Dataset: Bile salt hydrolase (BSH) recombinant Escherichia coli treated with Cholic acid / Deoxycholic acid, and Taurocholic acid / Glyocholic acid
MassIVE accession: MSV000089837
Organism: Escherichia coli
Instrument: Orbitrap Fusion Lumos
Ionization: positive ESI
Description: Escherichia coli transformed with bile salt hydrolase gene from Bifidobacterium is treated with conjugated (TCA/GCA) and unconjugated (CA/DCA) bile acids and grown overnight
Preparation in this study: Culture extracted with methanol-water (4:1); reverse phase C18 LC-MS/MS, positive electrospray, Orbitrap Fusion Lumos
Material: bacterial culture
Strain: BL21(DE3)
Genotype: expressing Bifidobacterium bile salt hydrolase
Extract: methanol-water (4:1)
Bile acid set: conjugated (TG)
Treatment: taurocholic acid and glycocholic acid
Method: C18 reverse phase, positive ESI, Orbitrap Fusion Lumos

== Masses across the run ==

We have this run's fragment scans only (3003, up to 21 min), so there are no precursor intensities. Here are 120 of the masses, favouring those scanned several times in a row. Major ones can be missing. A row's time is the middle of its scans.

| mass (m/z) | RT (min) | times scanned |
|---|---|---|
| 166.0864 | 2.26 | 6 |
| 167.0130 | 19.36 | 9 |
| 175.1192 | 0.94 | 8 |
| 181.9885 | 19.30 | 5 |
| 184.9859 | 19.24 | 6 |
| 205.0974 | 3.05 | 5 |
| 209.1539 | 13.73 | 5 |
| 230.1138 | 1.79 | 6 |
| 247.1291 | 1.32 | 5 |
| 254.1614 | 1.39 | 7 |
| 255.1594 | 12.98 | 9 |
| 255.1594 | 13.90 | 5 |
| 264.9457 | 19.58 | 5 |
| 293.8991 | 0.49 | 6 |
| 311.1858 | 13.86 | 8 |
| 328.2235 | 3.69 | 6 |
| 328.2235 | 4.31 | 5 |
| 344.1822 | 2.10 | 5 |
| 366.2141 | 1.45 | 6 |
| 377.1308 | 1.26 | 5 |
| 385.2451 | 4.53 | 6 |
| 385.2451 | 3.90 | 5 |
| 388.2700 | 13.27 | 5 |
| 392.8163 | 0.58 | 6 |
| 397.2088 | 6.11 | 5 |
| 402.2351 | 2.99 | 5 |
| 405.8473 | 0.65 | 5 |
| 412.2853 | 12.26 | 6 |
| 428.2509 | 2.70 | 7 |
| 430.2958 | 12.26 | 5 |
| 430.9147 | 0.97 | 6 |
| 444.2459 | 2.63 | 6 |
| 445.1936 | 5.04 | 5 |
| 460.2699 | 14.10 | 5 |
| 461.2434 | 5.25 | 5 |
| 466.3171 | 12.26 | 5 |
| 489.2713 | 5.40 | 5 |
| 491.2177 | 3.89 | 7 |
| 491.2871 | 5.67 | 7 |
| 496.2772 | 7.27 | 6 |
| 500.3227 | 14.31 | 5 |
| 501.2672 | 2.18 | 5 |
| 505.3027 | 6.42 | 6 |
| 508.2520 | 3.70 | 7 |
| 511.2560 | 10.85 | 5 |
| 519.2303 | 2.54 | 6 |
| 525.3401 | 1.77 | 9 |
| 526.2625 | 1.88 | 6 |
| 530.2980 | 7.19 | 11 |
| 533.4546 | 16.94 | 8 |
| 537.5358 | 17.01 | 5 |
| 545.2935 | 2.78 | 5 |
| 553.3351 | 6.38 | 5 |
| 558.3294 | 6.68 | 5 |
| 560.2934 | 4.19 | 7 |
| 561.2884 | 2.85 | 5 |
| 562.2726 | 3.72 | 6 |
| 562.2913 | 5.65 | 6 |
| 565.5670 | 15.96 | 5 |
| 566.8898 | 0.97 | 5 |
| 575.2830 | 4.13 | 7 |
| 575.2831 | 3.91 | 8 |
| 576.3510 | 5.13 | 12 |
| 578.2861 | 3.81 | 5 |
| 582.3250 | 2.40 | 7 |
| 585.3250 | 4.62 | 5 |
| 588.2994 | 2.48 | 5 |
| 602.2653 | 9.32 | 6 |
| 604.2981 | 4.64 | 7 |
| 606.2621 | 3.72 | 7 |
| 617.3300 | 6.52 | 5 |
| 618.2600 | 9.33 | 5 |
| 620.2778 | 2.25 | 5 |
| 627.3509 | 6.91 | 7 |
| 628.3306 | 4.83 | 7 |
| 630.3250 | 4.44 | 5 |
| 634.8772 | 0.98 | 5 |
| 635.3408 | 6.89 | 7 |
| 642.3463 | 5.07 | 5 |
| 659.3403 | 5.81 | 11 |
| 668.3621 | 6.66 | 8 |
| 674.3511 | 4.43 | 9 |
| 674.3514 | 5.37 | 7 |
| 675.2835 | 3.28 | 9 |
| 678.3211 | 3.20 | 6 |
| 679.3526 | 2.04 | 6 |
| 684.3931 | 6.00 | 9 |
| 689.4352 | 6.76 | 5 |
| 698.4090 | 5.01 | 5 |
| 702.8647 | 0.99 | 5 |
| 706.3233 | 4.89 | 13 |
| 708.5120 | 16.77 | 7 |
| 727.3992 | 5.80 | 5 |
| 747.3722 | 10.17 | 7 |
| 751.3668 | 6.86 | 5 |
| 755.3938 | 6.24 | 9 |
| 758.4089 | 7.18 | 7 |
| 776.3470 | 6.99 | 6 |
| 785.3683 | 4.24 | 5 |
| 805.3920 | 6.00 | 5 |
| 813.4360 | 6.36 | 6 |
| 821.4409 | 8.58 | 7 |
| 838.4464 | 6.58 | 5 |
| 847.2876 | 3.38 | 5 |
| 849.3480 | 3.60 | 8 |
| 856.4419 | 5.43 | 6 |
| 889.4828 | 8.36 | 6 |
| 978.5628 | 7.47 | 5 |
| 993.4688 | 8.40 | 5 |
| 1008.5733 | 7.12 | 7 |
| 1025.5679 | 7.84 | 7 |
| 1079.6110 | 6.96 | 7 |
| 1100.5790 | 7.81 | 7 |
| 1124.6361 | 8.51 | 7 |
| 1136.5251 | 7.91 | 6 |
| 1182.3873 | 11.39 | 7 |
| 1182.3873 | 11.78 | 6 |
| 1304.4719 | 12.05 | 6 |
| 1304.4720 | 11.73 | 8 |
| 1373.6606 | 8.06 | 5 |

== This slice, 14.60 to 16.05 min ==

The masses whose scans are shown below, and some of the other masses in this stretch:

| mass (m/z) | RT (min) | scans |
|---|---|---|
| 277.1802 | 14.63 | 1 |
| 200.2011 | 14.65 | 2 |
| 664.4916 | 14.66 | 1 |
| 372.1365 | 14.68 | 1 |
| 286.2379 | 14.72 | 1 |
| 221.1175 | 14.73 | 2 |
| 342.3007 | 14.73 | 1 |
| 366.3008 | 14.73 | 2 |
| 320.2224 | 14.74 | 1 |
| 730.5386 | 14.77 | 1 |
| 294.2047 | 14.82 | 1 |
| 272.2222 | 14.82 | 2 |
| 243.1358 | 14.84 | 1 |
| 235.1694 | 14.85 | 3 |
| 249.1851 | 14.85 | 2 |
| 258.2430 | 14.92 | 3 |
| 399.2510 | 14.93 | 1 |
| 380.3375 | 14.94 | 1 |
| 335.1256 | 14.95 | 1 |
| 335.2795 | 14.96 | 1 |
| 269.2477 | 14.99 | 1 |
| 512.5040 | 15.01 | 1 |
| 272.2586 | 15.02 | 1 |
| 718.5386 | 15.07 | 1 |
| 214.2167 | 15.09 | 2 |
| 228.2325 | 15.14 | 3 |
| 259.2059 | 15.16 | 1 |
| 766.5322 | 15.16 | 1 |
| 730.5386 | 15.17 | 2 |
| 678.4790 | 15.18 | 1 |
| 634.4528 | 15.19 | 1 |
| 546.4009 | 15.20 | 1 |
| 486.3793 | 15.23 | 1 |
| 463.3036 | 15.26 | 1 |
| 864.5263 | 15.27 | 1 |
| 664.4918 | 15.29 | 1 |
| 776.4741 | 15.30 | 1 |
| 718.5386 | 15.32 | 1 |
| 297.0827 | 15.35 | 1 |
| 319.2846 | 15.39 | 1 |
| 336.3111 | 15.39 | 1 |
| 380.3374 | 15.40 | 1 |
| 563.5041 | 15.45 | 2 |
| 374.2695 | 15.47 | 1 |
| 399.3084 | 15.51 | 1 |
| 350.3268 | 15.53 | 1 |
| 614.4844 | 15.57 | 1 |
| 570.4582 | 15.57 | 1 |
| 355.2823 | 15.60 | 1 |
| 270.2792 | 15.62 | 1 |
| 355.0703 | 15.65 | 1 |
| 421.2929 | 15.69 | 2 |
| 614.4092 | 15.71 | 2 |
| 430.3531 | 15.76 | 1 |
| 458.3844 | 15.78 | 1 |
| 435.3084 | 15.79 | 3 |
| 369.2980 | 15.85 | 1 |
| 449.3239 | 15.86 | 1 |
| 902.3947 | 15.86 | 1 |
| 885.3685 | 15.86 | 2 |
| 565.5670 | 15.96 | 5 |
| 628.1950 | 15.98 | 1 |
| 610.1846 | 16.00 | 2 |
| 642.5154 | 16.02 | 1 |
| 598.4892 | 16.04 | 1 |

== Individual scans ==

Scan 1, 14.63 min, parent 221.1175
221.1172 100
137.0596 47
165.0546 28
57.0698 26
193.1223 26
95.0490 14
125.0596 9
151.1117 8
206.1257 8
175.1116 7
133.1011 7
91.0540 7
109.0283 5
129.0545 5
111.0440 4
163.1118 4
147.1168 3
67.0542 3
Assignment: Ion formula C13H17O3+; adduct and structure open. (p = 1.00).
Peak assignments:
- m/z 57.0698 C4H9+
- m/z 67.0542 C5H7+
- m/z 91.0540 C7H7+
- m/z 95.0490 C6H7O+
- m/z 109.0283 C6H5O2+
- m/z 111.0440 C6H7O2+
- m/z 125.0596 C7H9O2+
- m/z 129.0545 C6H9O3+
- m/z 133.1011 C10H13+
- m/z 137.0596 C8H9O2+
- m/z 147.1168 C11H15+
- m/z 151.1117 C10H15O+
- m/z 163.1118 C11H15O+
- m/z 165.0546 C9H9O3+
- m/z 175.1116 C12H15O+
- m/z 193.1223 C12H17O2+
- m/z 221.1172 precursor

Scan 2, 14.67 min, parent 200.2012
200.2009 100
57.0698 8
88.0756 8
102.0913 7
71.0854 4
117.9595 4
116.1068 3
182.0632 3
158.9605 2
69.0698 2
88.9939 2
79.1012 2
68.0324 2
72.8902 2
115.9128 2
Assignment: Likely formula C12H25NO ([M+H]+, ion C12H26NO+). (p = 0.95).
Peak assignments:
- m/z 57.0698 C4H9+
- m/z 69.0698 C5H9+
- m/z 71.0854 C5H11+
- m/z 88.0756 C4H10NO+
- m/z 102.0913 C5H12NO+
- m/z 116.1068 C6H14NO+
- m/z 200.2009 precursor
Possible structures for C12H25NO [M+H]+ (probability):
- Dodecanamide, CCCCCCCCCCCC(N)=O, p=0.36
- none of these, p=0.64

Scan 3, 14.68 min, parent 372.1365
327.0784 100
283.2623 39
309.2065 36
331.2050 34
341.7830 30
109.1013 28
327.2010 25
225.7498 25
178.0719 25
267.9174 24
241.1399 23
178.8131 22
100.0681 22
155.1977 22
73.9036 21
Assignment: Mass differences fit C2H7N to 327.0784. By mass alone: 109.1013 C8H13+. Formula: undetermined. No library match.

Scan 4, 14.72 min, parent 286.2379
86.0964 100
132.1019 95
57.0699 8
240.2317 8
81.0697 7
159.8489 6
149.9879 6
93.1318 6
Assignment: [M+H]+ of C16H31NO3; a weak lead is 2-(decanoylamino)hexanoic acid, CCCCCCCCCC(=O)NC(CCCC)C(=O)O or something close to it. (p = 0.51). Class: Carboxylic acids and derivatives.
Peak assignments:
- m/z 57.0699 C4H9+
- m/z 81.0697 C6H9+
- m/z 86.0964 C5H12N+
- m/z 132.1019 C6H14NO2+
- m/z 240.2317 C15H30NO+

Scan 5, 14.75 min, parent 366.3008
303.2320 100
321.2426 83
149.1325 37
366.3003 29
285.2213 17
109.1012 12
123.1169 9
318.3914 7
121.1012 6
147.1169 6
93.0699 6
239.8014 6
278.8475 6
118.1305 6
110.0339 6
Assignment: Ion formula C22H40NO3+; adduct and structure open. (p = 1.00).
Peak assignments:
- m/z 93.0699 C7H9+
- m/z 109.1012 C8H13+
- m/z 121.1012 C9H13+
- m/z 123.1169 C9H15+
- m/z 147.1169 C11H15+
- m/z 149.1325 C11H17+
- m/z 285.2213 C20H29O+
- m/z 303.2320 C20H31O2+
- m/z 321.2426 C20H33O3+
- m/z 366.3003 precursor

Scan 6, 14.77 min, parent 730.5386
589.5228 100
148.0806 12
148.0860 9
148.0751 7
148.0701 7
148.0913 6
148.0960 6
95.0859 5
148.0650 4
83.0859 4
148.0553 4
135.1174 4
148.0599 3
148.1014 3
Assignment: Tentative composition C40H77NO8P+. The call may need more than this one scan.

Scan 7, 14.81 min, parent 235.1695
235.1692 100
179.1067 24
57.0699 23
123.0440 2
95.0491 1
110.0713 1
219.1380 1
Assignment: Ion formula C15H23O2+; adduct and structure open. (p = 1.00).
Peak assignments:
- m/z 57.0699 C4H9+
- m/z 95.0491 C6H7O+
- m/z 123.0440 C7H7O2+
- m/z 179.1067 C11H15O2+
- m/z 235.1692 precursor

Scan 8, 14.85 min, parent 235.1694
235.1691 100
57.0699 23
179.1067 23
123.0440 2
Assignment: Ion formula C15H23O2+; adduct and structure open. (p = 1.00).
Peak assignments:
- m/z 57.0699 C4H9+
- m/z 123.0440 C7H7O2+
- m/z 179.1067 C11H15O2+
- m/z 235.1691 precursor

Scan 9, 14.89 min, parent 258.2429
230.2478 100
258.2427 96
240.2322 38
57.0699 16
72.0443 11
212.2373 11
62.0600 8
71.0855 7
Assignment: Likely formula C15H31NO2 ([M+H]+, ion C15H32NO2+). (p = 0.93). Class: Carboxylic acids and derivatives.
Peak assignments:
- m/z 57.0699 C4H9+
- m/z 62.0600 C2H8NO+
- m/z 71.0855 C5H11+
- m/z 72.0443 C3H6NO+
- m/z 212.2373 C14H30N+
- m/z 230.2478 C14H32NO+
- m/z 240.2322 C15H30NO+
- m/z 258.2427 precursor
Possible structures for C15H31NO2 [M+H]+ (probability):
- CCCCCCCCCCCCN(C=O)CCO (in silico), p=0.20
- none of these, p=0.80

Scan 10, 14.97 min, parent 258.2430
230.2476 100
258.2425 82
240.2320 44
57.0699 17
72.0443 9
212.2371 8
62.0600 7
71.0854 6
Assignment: Likely formula C15H31NO2 ([M+H]+, ion C15H32NO2+). (p = 0.93). Class: Carboxylic acids and derivatives.
Peak assignments:
- m/z 57.0699 C4H9+
- m/z 62.0600 C2H8NO+
- m/z 71.0854 C5H11+
- m/z 72.0443 C3H6NO+
- m/z 212.2371 C14H30N+
- m/z 230.2476 C14H32NO+
- m/z 240.2320 C15H30NO+
- m/z 258.2425 precursor
Possible structures for C15H31NO2 [M+H]+ (probability):
- CCCCCCCCCCCCN(C=O)CCO (in silico), p=0.20
- none of these, p=0.80

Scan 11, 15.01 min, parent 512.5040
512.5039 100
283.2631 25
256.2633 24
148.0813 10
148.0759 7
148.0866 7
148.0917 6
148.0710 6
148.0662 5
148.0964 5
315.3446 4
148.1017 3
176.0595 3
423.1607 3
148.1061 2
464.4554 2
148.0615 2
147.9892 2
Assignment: Ion formula C32H66NO3+; adduct and structure open. This scan alone may not settle the call. (p = 0.97).
Peak assignments:
- m/z 256.2633 C16H34NO+
- m/z 283.2631 C18H35O2+
- m/z 512.5039 precursor

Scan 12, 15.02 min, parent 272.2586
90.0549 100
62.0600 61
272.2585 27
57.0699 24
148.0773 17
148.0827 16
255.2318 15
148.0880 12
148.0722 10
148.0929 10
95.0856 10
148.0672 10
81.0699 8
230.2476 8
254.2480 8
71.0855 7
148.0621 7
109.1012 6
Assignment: NAE 14:0, C16H33NO2, [M+H]+; N-acylethanolamine by its class-specific fragments. Branching and the place of the chain on the backbone are not determined.
Peak assignments:
- m/z 57.0699 C4H9+
- m/z 62.0600 C2H8NO+
- m/z 71.0855 C5H11+
- m/z 81.0699 C6H9+
- m/z 90.0549 C3H8NO2+
- m/z 95.0856 C7H11+
- m/z 109.1012 C8H13+
- m/z 230.2476 C14H32NO+
- m/z 254.2480 C16H32NO+
- m/z 255.2318 C16H31O2+
- m/z 272.2585 precursor

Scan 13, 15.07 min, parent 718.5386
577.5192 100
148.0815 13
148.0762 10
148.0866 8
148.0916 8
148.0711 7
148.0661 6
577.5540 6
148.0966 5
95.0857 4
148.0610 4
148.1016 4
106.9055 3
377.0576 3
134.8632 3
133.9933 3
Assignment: Level 3: PE 34:1 | C39H76NO8P | [M+H]+. Only the total of carbons and double bonds is known.
Peak assignments:
- m/z 95.0857 C7H11+
- m/z 577.5192 C37H69O4+
- m/z 577.5540 C38H73O3+

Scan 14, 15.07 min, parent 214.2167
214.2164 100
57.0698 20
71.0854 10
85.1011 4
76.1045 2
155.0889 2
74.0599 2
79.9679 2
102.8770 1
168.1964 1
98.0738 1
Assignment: Ion formula C13H28NO+; adduct and structure open. (p = 1.00).
Peak assignments:
- m/z 57.0698 C4H9+
- m/z 71.0854 C5H11+
- m/z 74.0599 C3H8NO+
- m/z 85.1011 C6H13+
- m/z 214.2164 precursor

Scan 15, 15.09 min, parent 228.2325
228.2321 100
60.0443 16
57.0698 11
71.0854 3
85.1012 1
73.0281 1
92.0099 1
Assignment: Likely formula C14H29NO ([M+H]+, ion C14H30NO+). (p = 0.92).
Peak assignments:
- m/z 57.0698 C4H9+
- m/z 60.0443 C2H6NO+
- m/z 71.0854 C5H11+
- m/z 85.1012 C6H13+
- m/z 228.2321 precursor
Possible structures for C14H29NO [M+H]+ (probability):
- N-dodecylacetamide, CCCCCCCCCCCCNC(C)=O, p=0.48
- none of these, p=0.52

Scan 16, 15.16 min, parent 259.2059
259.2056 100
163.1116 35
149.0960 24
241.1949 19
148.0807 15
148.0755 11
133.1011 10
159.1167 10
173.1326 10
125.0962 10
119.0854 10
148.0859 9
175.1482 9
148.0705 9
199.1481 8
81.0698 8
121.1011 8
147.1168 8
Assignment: Ion formula C18H27O+; adduct and structure open. (p = 1.00).
Peak assignments:
- m/z 81.0698 C6H9+
- m/z 119.0854 C9H11+
- m/z 121.1011 C9H13+
- m/z 125.0962 C8H13O+
- m/z 133.1011 C10H13+
- m/z 147.1168 C11H15+
- m/z 149.0960 C10H13O+
- m/z 159.1167 C12H15+
- m/z 163.1116 C11H15O+
- m/z 173.1326 C13H17+
- m/z 175.1482 C13H19+
- m/z 199.1481 C15H19+
- m/z 241.1949 C18H25+
- m/z 259.2056 precursor

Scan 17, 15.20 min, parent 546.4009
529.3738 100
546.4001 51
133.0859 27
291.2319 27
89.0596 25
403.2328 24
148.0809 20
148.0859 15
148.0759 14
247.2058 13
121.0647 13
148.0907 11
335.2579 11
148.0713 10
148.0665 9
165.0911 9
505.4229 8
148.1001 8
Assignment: Likely formula C29H52O8 ([M+NH4]+, ion C29H56NO8+). (p = 0.91).
Peak assignments:
- m/z 121.0647 C8H9O+
- m/z 165.0911 C10H13O2+
- m/z 247.2058 C17H27O+
- m/z 291.2319 C19H31O2+
- m/z 403.2328 C20H35O8+
- m/z 529.3738 C29H53O8+
- m/z 546.4001 precursor
Possible structures for C29H52O8 [M+NH4]+ (probability):
- CCCCCCC(C)(C)c1ccc(OCCOCCOCCOCCOCCOCCOCCO)cc1, p=0.30
- CCCCCCCCCc1ccc(OCCOCCOCCOCCOCCOCCOCCO)cc1, p=0.15
- CCC(C)CCC(CC)c1ccc(OCCOCCOCCOCCOCCOCCOCCO)cc1, p=0.05
- CC(C)CCCCCCc1ccc(OCCOCCOCCOCCOCCOCCOCCO)cc1, p=0.04
- none of these, p=0.46

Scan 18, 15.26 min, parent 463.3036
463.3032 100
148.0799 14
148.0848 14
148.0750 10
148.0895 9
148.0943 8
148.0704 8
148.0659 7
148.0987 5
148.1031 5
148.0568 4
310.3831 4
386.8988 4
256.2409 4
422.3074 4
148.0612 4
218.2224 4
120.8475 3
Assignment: Ion formula C25H44NaO6+; adduct and structure open. This ion alone may not settle the call.

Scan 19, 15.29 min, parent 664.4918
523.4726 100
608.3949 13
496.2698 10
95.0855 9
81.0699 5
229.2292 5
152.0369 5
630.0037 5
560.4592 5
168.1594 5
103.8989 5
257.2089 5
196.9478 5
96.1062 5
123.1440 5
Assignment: Level 3: PE 30:0 | C35H70NO8P | [M+H]+.
Peak assignments:
- m/z 81.0699 C6H9+
- m/z 95.0855 C7H11+
- m/z 196.9478 C3H2O8P+
- m/z 523.4726 C33H63O4+

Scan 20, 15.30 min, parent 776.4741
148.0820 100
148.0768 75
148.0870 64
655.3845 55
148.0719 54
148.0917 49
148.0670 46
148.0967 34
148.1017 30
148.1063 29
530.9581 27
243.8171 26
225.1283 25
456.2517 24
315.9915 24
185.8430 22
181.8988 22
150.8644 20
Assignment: Formula: undetermined. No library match.

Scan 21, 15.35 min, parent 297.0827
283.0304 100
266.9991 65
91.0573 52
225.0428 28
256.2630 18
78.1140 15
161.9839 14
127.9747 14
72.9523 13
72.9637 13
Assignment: Likely iron adduct ion: FeC10H25O4S+. (p = 0.68)

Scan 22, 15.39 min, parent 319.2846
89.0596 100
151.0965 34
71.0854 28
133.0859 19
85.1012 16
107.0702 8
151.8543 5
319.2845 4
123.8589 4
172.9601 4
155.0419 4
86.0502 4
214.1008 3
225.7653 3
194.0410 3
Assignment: Level 3: C18H38O4 | [M+H]+ | Triethylene Glycol Monododecyl Ether or isomer | CCCCCCCCCCCCOCCOCCOCCO Chain, branch and double-bond positions are not determined.
Peak assignments:
- m/z 71.0854 C5H11+
- m/z 85.1012 C6H13+
- m/z 107.0702 C4H11O3+
- m/z 151.0965 C6H15O4+
- m/z 319.2845 precursor

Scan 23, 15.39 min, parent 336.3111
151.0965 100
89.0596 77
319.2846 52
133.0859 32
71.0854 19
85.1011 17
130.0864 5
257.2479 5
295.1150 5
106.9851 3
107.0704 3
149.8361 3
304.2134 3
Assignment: Elutes with scan 22, and together they fit one molecule, C18H38O4, as [M+H]+ there and [M+NH4]+ here. [M+NH4]+ of C18H38O4; probably Triethylene Glycol Monododecyl Ether, CCCCCCCCCCCCOCCOCCOCCO or a near isomer. (p = 0.71). Class: Organooxygen compounds.
Peak assignments:
- m/z 71.0854 C5H11+
- m/z 85.1011 C6H13+
- m/z 151.0965 C6H15O4+
- m/z 257.2479 C16H33O2+
- m/z 319.2846 C18H39O4+

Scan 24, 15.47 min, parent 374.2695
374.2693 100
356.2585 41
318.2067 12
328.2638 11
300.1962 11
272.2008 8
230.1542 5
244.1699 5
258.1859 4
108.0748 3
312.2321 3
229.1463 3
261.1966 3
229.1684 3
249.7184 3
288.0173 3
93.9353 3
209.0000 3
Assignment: Likely formula C23H35NO3 ([M+H]+, ion C23H36NO3+). (p = 0.85).
Peak assignments:
- m/z 230.1542 C15H20NO+
- m/z 244.1699 C16H22NO+
- m/z 258.1859 C17H24NO+
- m/z 272.2008 C18H26NO+
- m/z 300.1962 C19H26NO2+
- m/z 312.2321 C21H30NO+
- m/z 318.2067 C19H28NO3+
- m/z 328.2638 C22H34NO+
- m/z 356.2585 C23H34NO2+
- m/z 374.2693 precursor

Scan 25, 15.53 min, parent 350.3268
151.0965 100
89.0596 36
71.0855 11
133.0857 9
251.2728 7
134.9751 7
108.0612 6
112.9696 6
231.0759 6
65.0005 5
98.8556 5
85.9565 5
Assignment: Likely formula C19H40O4 ([M+NH4]+, ion C19H44NO4+). (p = 0.91). Class: Organooxygen compounds.
Peak assignments:
- m/z 71.0855 C5H11+
- m/z 151.0965 C6H15O4+
- m/z 251.2728 C18H35+
Possible structures for C19H40O4 [M+NH4]+ (probability):
- 2-[2-(2-tridecoxyethoxy)ethoxy]ethanol, CCCCCCCCCCCCCOCCOCCOCCO, p=0.50
- 2-[2-(2-tridecan-2-yloxyethoxy)ethoxy]ethanol, CCCCCCCCCCCC(C)OCCOCCOCCO, p=0.09
- none of these, p=0.41

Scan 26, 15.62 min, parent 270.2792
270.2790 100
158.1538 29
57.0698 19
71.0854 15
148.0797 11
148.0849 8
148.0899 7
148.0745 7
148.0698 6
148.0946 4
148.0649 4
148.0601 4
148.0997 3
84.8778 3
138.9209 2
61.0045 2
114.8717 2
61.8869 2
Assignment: Likely formula C17H35NO ([M+H]+, ion C17H36NO+). (p = 0.91).
Peak assignments:
- m/z 57.0698 C4H9+
- m/z 71.0854 C5H11+
- m/z 158.1538 C9H20NO+
- m/z 270.2790 precursor
Possible structures for C17H35NO [M+H]+ (probability):
- N,N-bis(2-ethylhexyl)formamide, CCCCC(CC)CN(C=O)CC(CC)CCCC, p=0.18
- N,N-dioctylformamide, CCCCCCCCN(C=O)CCCCCCCC, p=0.05
- none of these, p=0.77

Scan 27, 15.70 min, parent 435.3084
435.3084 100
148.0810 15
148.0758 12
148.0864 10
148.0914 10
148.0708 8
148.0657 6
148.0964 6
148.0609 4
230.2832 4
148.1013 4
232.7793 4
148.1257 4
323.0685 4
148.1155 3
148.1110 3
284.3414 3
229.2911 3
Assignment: Formula: undetermined. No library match.

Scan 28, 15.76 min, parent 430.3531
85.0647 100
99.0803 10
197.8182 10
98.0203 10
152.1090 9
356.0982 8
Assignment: Tentative composition C24H48NO5+. (p = 0.51).
Peak assignments:
- m/z 85.0647 C5H9O+
- m/z 99.0803 C6H11O+

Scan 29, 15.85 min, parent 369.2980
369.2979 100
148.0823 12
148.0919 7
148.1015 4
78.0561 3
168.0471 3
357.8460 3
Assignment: Formula: undetermined. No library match.

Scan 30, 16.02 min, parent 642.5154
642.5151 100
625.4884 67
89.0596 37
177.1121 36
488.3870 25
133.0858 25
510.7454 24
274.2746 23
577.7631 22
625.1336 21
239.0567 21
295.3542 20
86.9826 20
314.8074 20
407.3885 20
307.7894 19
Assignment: Tentative composition C33H72NO10+.

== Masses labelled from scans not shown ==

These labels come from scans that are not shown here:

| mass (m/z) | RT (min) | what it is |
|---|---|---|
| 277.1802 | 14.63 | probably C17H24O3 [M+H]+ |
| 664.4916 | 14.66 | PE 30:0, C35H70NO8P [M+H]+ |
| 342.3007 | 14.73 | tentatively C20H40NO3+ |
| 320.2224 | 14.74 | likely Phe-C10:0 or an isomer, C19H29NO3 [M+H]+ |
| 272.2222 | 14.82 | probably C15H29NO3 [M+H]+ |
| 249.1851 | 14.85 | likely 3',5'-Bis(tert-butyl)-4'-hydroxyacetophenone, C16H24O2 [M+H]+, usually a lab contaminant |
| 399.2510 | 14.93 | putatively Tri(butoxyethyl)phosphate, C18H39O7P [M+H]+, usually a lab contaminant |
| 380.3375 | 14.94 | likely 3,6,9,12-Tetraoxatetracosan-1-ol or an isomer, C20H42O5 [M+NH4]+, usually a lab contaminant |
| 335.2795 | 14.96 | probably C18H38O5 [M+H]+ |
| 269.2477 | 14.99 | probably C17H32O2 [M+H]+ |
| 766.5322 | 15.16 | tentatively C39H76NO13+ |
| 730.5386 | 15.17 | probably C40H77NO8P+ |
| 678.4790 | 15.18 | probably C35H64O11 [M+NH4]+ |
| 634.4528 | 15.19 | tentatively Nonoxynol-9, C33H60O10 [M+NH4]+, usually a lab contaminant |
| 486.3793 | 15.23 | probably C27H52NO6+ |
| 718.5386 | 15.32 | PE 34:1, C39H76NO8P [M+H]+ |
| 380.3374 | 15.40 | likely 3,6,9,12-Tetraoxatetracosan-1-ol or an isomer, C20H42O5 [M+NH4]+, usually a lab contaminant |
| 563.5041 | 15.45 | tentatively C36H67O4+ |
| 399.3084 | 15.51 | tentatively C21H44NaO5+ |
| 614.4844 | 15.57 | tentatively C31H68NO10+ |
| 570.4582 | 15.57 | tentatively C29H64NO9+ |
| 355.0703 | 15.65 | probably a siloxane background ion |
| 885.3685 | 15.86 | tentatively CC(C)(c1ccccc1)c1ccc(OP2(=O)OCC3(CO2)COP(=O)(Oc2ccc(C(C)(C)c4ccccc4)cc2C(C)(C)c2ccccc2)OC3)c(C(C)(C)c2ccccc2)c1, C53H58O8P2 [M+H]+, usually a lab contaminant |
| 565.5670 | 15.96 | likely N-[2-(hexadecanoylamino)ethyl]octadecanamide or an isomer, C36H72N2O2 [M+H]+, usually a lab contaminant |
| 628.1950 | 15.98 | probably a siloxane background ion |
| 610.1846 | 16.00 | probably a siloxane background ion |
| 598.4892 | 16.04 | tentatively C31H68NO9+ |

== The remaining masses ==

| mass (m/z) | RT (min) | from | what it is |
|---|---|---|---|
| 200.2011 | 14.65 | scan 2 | probably C12H25NO [M+H]+ |
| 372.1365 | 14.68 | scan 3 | unlabelled |
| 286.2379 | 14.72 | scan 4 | tentatively 2-(decanoylamino)hexanoic acid or an isomer, C16H31NO3 [M+H]+ |
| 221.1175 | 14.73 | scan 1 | C13H17O3+ |
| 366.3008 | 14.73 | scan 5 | C22H40NO3+ |
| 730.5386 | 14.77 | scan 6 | tentatively C40H77NO8P+ |
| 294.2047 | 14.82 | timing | probably [M+Na]+ of the molecule that gives 272.2222 (C15H29NO3) |
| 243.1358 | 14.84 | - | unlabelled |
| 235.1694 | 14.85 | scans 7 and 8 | C15H23O2+ |
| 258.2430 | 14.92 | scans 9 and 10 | probably C15H31NO2 [M+H]+ |
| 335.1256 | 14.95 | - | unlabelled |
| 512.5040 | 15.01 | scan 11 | probably C32H66NO3+ |
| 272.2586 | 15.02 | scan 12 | NAE 14:0, C16H33NO2 [M+H]+ |
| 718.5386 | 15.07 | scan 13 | PE 34:1, C39H76NO8P [M+H]+ |
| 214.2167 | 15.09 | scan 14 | C13H28NO+ |
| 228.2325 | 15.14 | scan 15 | probably C14H29NO [M+H]+ |
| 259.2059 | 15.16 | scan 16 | C18H27O+ |
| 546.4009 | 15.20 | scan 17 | probably C29H52O8 [M+NH4]+ |
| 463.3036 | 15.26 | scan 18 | probably C25H44NaO6+ |
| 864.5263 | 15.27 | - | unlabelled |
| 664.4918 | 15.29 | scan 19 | PE 30:0, C35H70NO8P [M+H]+ |
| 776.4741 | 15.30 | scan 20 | unlabelled |
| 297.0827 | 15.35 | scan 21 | probably an iron adduct ion |
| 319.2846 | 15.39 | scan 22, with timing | probably [M+H]+ of the molecule that gives 336.3111 (likely Triethylene Glycol Monododecyl Ether or an isomer), usually a lab contaminant |
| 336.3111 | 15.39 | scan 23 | likely Triethylene Glycol Monododecyl Ether or an isomer, C18H38O4 [M+NH4]+, usually a lab contaminant |
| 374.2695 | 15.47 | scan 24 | probably C23H35NO3 [M+H]+ |
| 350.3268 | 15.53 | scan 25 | probably C19H40O4 [M+NH4]+ |
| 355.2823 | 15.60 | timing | probably [M+Na]+ of the molecule that gives 350.3268 (C19H40O4) |
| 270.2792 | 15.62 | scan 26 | probably C17H35NO [M+H]+ |
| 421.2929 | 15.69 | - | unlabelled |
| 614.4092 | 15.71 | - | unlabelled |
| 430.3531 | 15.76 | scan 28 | tentatively C24H48NO5+ |
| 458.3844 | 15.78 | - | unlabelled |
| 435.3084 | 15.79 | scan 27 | unlabelled |
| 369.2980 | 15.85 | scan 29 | unlabelled |
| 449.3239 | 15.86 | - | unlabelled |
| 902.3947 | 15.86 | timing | probably [M+NH4]+ of the molecule that gives 885.3685 (C53H58O8P2), usually a lab contaminant |
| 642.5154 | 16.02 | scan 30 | tentatively C33H72NO10+ |

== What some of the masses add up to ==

- At 14.82 min, 2 masses probably come from one molecule, C15H29NO3: 272.2222 [M+H]+ and 294.2047 [M+Na]+.
- At 15.39 min, 2 masses probably come from one molecule, likely Triethylene Glycol Monododecyl Ether or an isomer (C18H38O4), usually a lab contaminant: 336.3111 [M+NH4]+ and 319.2846 [M+H]+.
- At 15.53 min, 2 masses probably come from one molecule, C19H40O4: 350.3268 [M+NH4]+ and 355.2823 [M+Na]+.
- At 15.86 min, 2 masses probably come from one molecule, tentatively CC(C)(c1ccccc1)c1ccc(OP2(=O)OCC3(CO2)COP(=O)(Oc2ccc(C(C)(C)c4ccccc4)cc2C(C)(C)c2ccccc2)OC3)c(C(C)(C)c2ccccc2)c1 (C53H58O8P2), usually a lab contaminant: 885.3685 [M+H]+ and 902.3947 [M+NH4]+.